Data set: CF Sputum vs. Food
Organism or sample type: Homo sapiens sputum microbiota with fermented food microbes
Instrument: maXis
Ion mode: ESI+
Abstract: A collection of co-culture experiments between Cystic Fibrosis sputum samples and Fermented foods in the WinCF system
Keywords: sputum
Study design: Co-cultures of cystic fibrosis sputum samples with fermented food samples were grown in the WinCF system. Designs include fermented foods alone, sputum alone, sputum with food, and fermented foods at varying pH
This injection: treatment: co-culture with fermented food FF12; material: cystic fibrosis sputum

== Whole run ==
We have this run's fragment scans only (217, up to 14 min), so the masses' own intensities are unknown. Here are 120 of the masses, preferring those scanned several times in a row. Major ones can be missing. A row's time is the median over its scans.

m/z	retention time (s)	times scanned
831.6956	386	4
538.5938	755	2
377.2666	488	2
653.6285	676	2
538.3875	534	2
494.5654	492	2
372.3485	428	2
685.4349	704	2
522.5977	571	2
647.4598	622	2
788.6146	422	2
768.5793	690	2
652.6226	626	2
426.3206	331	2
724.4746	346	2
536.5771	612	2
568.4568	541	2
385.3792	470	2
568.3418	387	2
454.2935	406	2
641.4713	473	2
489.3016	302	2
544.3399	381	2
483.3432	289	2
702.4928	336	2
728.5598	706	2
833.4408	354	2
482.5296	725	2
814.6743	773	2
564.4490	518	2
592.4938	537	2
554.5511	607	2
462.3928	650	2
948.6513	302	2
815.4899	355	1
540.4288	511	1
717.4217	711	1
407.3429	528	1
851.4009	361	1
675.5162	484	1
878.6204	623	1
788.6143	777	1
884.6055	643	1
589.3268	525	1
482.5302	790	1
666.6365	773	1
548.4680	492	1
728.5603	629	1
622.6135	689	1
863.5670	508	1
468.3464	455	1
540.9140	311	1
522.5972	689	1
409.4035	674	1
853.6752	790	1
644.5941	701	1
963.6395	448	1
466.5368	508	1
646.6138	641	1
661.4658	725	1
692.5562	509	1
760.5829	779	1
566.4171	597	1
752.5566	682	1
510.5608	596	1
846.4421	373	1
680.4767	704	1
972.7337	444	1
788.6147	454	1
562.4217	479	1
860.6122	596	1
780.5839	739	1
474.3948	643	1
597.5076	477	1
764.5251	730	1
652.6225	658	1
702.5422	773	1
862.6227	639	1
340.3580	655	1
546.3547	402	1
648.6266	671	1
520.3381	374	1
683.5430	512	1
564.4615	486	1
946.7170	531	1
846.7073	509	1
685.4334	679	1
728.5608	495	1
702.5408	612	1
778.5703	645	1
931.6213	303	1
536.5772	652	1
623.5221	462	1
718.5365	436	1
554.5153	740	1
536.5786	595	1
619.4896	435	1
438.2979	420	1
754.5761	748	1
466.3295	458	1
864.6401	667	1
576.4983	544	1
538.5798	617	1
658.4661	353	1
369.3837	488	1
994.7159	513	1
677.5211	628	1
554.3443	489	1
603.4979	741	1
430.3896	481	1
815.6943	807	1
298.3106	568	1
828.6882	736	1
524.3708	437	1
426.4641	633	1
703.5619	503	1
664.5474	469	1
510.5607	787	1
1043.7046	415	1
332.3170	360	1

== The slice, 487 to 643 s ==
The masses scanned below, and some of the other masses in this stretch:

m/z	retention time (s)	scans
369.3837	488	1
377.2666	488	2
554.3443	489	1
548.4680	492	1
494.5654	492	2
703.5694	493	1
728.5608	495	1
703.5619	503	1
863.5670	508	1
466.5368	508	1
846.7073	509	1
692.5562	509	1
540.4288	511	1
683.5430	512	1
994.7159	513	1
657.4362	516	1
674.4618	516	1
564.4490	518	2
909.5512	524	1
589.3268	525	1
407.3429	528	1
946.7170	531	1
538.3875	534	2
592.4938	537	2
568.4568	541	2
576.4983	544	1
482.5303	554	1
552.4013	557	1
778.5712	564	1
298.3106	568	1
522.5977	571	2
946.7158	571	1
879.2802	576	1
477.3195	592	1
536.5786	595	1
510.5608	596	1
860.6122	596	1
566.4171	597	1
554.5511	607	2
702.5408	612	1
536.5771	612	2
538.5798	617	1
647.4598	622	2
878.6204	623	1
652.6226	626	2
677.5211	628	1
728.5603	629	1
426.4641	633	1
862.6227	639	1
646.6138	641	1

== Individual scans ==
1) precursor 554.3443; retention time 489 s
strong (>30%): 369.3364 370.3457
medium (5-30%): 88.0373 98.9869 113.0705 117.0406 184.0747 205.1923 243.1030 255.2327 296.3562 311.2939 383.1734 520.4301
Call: Tentative composition C26H53NO9P+.

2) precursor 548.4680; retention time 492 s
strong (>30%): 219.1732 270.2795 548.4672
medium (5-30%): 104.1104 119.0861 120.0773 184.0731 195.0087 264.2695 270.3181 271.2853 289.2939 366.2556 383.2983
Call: Tentative composition C34H62NO4+.

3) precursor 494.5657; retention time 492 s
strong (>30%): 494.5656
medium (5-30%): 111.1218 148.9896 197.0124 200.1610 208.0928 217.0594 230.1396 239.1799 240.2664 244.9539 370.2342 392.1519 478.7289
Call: Tentative composition C34H72N+. A better scan would help confirm this.

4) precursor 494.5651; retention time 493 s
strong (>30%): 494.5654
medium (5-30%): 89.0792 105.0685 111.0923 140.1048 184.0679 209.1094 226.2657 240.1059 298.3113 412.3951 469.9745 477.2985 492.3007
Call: Tentative composition C34H72N+. Much of the strong signal is not assigned to this ion.

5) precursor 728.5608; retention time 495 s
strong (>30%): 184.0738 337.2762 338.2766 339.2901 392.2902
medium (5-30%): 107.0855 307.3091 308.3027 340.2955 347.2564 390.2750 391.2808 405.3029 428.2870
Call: Formula only (level 4): ion C41H79NO7P+; adduct uncertain.
Annotated peaks:
  107.0855 C8H11+
  339.2901 C21H39O3+

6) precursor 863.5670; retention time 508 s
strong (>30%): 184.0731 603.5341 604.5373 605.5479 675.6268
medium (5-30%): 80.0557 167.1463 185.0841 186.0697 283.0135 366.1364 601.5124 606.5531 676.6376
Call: Unassigned.

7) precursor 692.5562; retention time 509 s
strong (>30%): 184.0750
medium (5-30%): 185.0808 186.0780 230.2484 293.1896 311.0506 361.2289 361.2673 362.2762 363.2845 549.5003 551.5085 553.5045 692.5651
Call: [M+H]+ of PC O-30:0, C38H78NO7P (rule-based lipid annotation). Sum composition; the individual chains are not resolved.
Annotated peaks:
  230.2484 C14H32NO+
  293.1896 C21H25O+
  549.5003 C32H70O4P+
  692.5651 C38H79NO7P+ precursor

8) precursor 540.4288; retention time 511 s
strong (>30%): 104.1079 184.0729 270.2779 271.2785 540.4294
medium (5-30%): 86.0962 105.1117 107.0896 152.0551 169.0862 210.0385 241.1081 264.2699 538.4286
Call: Small ions: 104.1079 C5H14NO+, 86.0962 C5H12N+. Commonly read as 104.1079 (choline), though other structures fit.

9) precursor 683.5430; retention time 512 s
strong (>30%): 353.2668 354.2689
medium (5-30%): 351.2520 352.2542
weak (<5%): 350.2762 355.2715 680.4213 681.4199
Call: Tentative composition C38H76NaO8+. A better scan would help confirm this.
Annotated peaks:
  353.2668 C19H38NaO4+

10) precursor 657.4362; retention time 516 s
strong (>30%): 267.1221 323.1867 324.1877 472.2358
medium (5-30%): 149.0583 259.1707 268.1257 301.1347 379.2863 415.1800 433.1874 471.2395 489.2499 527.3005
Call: Tentatively CC(C)(C)c1cc(CCC(=O)OCC(CO)(CO)COC(=O)CCc2cc(C(C)(C)C)c(O)c(C(C)(C)C)c2)cc(C(C)(C)C)c1O (C39H60O8, [M+H]+). Class: Benzene and substituted derivatives. A better scan would help confirm this.
Chance of each structure for C39H60O8 [M+H]+:
  CC(C)(C)c1cc(CCC(=O)OCC(CO)(CO)COC(=O)CCc2cc(C(C)(C)C)c(O)c(C(C)(C)C)c2)cc(C(C)(C)C)c1O 59%
  CC(C)(C)c1cc(CCC(=O)OCC(C)(COC(=O)CCc2cc(C(C)(C)C)c(O)c(C(C)(C)C)c2)C(O)O)cc(C(C)(C)C)c1O 5%
  none of these 36%
Annotated peaks:
  259.1707 C17H23O2+
  267.1221 C14H19O5+
  323.1867 C18H27O5+
  379.2863 C23H39O4+
  433.1874 C23H29O8+
  471.2395 C27H35O7+
  489.2499 C27H37O8+
  527.3005 C31H43O7+

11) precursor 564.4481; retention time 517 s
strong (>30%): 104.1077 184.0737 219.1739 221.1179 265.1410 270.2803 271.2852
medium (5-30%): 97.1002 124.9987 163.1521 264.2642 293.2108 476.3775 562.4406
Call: Small ions: 104.1077 C5H14NO+. Commonly read as 104.1077 (choline), though other structures fit.

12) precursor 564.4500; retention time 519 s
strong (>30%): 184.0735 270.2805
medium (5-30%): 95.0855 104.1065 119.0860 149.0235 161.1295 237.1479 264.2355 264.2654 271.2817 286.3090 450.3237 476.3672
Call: Small ions: 119.0860 C9H11+, 104.1065 C5H14NO+, 95.0855 C7H11+. Commonly read as 104.1065 (choline), though other structures fit.

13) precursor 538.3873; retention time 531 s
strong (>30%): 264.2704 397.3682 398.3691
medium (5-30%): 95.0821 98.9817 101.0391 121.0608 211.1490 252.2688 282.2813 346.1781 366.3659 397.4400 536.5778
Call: LPE 22:0, C27H56NO7P, [M+H]+; lysophosphatidylethanolamine by its class-specific fragments.
Annotated peaks:
  101.0391 C8H5+
  211.1490 C16H19+
  252.2688 C17H34N+
  264.2704 C18H34N+
  397.3682 C25H49O3+

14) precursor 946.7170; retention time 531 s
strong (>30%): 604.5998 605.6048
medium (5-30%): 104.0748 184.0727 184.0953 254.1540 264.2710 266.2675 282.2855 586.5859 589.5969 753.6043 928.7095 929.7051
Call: Tentative composition C52H100NO13+.

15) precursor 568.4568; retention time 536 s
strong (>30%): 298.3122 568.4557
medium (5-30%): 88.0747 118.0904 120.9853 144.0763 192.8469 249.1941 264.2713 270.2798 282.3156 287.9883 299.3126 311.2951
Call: Tentative composition C33H62NO6+. A better scan would help confirm this.

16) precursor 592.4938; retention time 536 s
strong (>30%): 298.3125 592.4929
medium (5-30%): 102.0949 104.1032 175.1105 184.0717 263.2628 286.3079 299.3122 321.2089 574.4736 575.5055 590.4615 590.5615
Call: Tentative composition C36H66NO5+. A better scan would help confirm this.

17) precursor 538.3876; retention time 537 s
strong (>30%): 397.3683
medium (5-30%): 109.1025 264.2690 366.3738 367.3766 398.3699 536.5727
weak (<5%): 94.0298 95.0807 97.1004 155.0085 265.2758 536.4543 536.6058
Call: [M+H]+ of LPE 22:0, C27H56NO7P (rule-based lipid annotation). Branching and the place of the chain on the backbone are not determined.
Annotated peaks:
  94.0298 C5H4NO+
  97.1004 C7H13+
  264.2690 C18H34N+
  366.3738 C24H48NO+
  397.3683 C25H49O3+

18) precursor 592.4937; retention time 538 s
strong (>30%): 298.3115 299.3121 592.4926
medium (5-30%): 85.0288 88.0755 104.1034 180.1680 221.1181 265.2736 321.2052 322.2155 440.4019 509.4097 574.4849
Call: Tentative composition C36H66NO5+.

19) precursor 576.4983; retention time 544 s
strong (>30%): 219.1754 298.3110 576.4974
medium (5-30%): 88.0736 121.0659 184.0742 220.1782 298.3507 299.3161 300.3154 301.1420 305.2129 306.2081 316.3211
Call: Tentative composition C36H66NO4+.
Annotated peaks:
  121.0659 C8H9O+
  219.1754 C15H23O+
  298.3110 C19H40NO+
  305.2129 C19H29O3+
  306.2081 C18H28NO3+
  316.3211 C19H42NO2+
  576.4974 C36H66NO4+ precursor

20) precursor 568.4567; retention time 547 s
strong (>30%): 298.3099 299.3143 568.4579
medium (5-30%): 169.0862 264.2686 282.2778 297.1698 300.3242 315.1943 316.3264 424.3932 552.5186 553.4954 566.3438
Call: Tentative composition C33H62NO6+.
Annotated peaks:
  169.0862 C9H13O3+
  264.2686 C18H34N+
  297.1698 C16H25O5+
  298.3099 C19H40NO+
  424.3932 C30H50N+
  568.4579 C33H62NO6+ precursor

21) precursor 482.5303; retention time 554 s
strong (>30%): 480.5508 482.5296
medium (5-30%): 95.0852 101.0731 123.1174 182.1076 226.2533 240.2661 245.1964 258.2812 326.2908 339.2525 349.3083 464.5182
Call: Small ions: 123.1174 C9H15+, 95.0852 C7H11+.

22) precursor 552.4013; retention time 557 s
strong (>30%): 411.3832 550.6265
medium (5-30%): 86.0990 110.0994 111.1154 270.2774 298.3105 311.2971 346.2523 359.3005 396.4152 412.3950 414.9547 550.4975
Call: LPE 23:0, C28H58NO7P, [M+H]+; lysophosphatidylethanolamine by its class-specific fragments.
Annotated peaks:
  298.3105 C19H40NO+
  346.2523 C18H37NO3P+
  411.3832 C26H51O3+

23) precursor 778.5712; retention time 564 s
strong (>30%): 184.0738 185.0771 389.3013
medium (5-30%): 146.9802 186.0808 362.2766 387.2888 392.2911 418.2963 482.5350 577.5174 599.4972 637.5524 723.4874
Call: Precursor loses C2H8NO4P to 637.5524.

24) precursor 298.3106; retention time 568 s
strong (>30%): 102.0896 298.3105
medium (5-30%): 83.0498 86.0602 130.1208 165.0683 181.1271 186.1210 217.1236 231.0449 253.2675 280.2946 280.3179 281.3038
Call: Tentative composition C19H40NO+. Much of the strong signal is not assigned to this ion.

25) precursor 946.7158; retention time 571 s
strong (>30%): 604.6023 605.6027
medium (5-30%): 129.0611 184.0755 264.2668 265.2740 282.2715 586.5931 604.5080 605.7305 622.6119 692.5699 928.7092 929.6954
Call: Likely formula C52H99NO13 ([M+H]+, ion C52H100NO13+). Class: Sphingolipids.
Annotated peaks:
  586.5931 C40H76NO+
  604.5080 C38H68O5+•
  604.6023 C40H78NO2+
  622.6119 C40H80NO3+
  692.5699 C38H78NO9+
  928.7092 C52H98NO12+
  929.6954 C52H97O13+

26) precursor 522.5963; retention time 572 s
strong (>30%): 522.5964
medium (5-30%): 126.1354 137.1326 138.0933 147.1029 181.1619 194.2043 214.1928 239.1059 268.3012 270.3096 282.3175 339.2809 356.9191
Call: Tentative composition C36H76N+.

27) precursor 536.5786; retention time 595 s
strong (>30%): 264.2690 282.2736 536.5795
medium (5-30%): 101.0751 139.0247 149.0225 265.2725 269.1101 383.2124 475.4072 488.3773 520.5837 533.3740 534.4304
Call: Tentative composition C36H74NO+. A better scan would help confirm this. Much of the strong signal is not assigned to this ion.

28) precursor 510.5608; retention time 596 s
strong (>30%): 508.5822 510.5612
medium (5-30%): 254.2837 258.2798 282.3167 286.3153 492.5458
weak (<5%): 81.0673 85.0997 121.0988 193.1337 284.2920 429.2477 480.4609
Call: Tentative composition C34H72NO+.

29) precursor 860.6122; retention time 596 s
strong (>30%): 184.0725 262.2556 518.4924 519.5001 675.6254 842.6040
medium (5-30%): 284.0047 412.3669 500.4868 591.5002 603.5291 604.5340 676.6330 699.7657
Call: Fragments are those of a phosphatidylcholine. Mass fits PC 42:7, C50H86NO8P, as [M+H]+. Only the total of carbons and double bonds is known.
Annotated peaks:
  518.4924 C34H64NO2+
  591.5002 C37H67O5+
  842.6040 C50H85NO7P+

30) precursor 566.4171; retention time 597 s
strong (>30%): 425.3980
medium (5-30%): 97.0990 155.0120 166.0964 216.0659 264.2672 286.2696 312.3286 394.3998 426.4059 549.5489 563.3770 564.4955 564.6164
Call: Tentative composition C29H61NO7P+.

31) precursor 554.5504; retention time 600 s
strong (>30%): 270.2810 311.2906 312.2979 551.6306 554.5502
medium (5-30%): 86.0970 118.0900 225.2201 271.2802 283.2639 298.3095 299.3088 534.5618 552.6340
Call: Tentative composition C35H72NO3+. A better scan would help confirm this. Much of the strong signal is not assigned to this ion.

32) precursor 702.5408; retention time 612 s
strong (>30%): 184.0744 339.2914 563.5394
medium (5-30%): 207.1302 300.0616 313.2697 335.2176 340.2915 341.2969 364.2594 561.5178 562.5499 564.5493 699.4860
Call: Precursor ion composition C39H77NO7P+; no structure assigned.
Annotated peaks:
  339.2914 C21H39O3+
  563.5394 C37H71O3+

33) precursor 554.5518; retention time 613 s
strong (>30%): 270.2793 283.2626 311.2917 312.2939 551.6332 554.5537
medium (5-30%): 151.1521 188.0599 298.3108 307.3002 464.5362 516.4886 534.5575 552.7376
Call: Unknown.

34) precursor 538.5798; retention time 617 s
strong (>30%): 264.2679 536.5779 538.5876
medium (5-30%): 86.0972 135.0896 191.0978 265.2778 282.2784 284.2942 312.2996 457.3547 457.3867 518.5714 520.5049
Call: Small ions: 86.0972 C5H12N+.

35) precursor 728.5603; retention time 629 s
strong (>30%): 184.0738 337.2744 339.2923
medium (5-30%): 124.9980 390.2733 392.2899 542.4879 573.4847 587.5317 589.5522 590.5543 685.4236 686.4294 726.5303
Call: Tentative composition C41H79NO7P+. Class: Glycerophospholipids.
Annotated peaks:
  337.2744 C21H37O3+
  339.2923 C24H37N+•
  590.5543 C38H72NO3+

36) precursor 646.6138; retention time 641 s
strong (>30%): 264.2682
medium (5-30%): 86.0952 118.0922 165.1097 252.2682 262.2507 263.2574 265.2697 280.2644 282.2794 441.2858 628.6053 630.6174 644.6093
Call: [M+H]+ of Cer 18:1;O2/24:2, C42H79NO3 (rule-based lipid annotation).
Annotated peaks:
  252.2682 C17H34N+
  264.2682 C18H34N+
  280.2644 C18H34NO+
  282.2794 C18H36NO+
  628.6053 C42H78NO2+

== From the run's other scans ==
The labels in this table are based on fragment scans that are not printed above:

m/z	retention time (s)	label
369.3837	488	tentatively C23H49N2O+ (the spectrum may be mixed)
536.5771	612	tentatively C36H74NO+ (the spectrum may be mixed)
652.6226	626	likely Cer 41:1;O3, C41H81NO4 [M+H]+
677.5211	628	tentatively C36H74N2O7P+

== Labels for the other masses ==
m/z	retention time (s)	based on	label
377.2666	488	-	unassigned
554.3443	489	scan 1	tentatively C26H53NO9P+
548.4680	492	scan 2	tentatively C34H62NO4+
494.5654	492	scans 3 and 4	tentatively C34H72N+
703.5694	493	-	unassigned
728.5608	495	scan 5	C41H79NO7P+
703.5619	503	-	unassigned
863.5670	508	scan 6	unassigned
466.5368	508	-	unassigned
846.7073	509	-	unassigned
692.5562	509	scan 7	PC O-30:0, C38H78NO7P [M+H]+
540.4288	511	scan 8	unassigned
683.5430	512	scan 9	tentatively C38H76NaO8+
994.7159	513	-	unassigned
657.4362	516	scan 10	tentatively CC(C)(C)c1cc(CCC(=O)OCC(CO)(CO)COC(=O)CCc2cc(C(C)(C)C)c(O)c(C(C)(C)C)c2)cc(C(C)(C)C)c1O, C39H60O8 [M+H]+, usually a lab contaminant
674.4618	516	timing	probably [M+NH4]+ of the molecule that gives 657.4362 (C39H60O8), usually a lab contaminant
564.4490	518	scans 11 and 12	unassigned
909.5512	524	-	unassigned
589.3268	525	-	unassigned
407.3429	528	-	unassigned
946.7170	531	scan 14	tentatively C52H100NO13+
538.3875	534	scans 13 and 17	LPE 22:0, C27H56NO7P [M+H]+
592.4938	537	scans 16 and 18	tentatively C36H66NO5+
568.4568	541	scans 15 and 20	tentatively C33H62NO6+
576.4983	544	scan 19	tentatively C36H66NO4+
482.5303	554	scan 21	unassigned
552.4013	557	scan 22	LPE 23:0, C28H58NO7P [M+H]+
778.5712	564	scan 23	unassigned
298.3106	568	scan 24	tentatively C19H40NO+ (the spectrum may be mixed)
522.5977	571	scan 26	tentatively C36H76N+
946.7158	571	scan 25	probably C52H99NO13 [M+H]+
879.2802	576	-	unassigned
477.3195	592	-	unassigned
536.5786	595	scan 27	tentatively C36H74NO+ (the spectrum may be mixed)
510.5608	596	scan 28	tentatively C34H72NO+
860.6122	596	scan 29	PC 42:7, C50H86NO8P [M+H]+
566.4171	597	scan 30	tentatively C29H61NO7P+
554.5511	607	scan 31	tentatively C35H72NO3+ (the spectrum may be mixed)
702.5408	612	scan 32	C39H77NO7P+
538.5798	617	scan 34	unassigned
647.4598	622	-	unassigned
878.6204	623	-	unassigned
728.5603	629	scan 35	tentatively C41H79NO7P+
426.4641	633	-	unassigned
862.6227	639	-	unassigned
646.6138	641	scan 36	Cer 18:1;O2/24:2, C42H79NO3 [M+H]+

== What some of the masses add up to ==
- At 516 s, 2 masses probably come from one molecule, tentatively CC(C)(C)c1cc(CCC(=O)OCC(CO)(CO)COC(=O)CCc2cc(C(C)(C)C)c(O)c(C(C)(C)C)c2)cc(C(C)(C)C)c1O (C39H60O8), usually a lab contaminant: 657.4362 [M+H]+ and 674.4618 [M+NH4]+.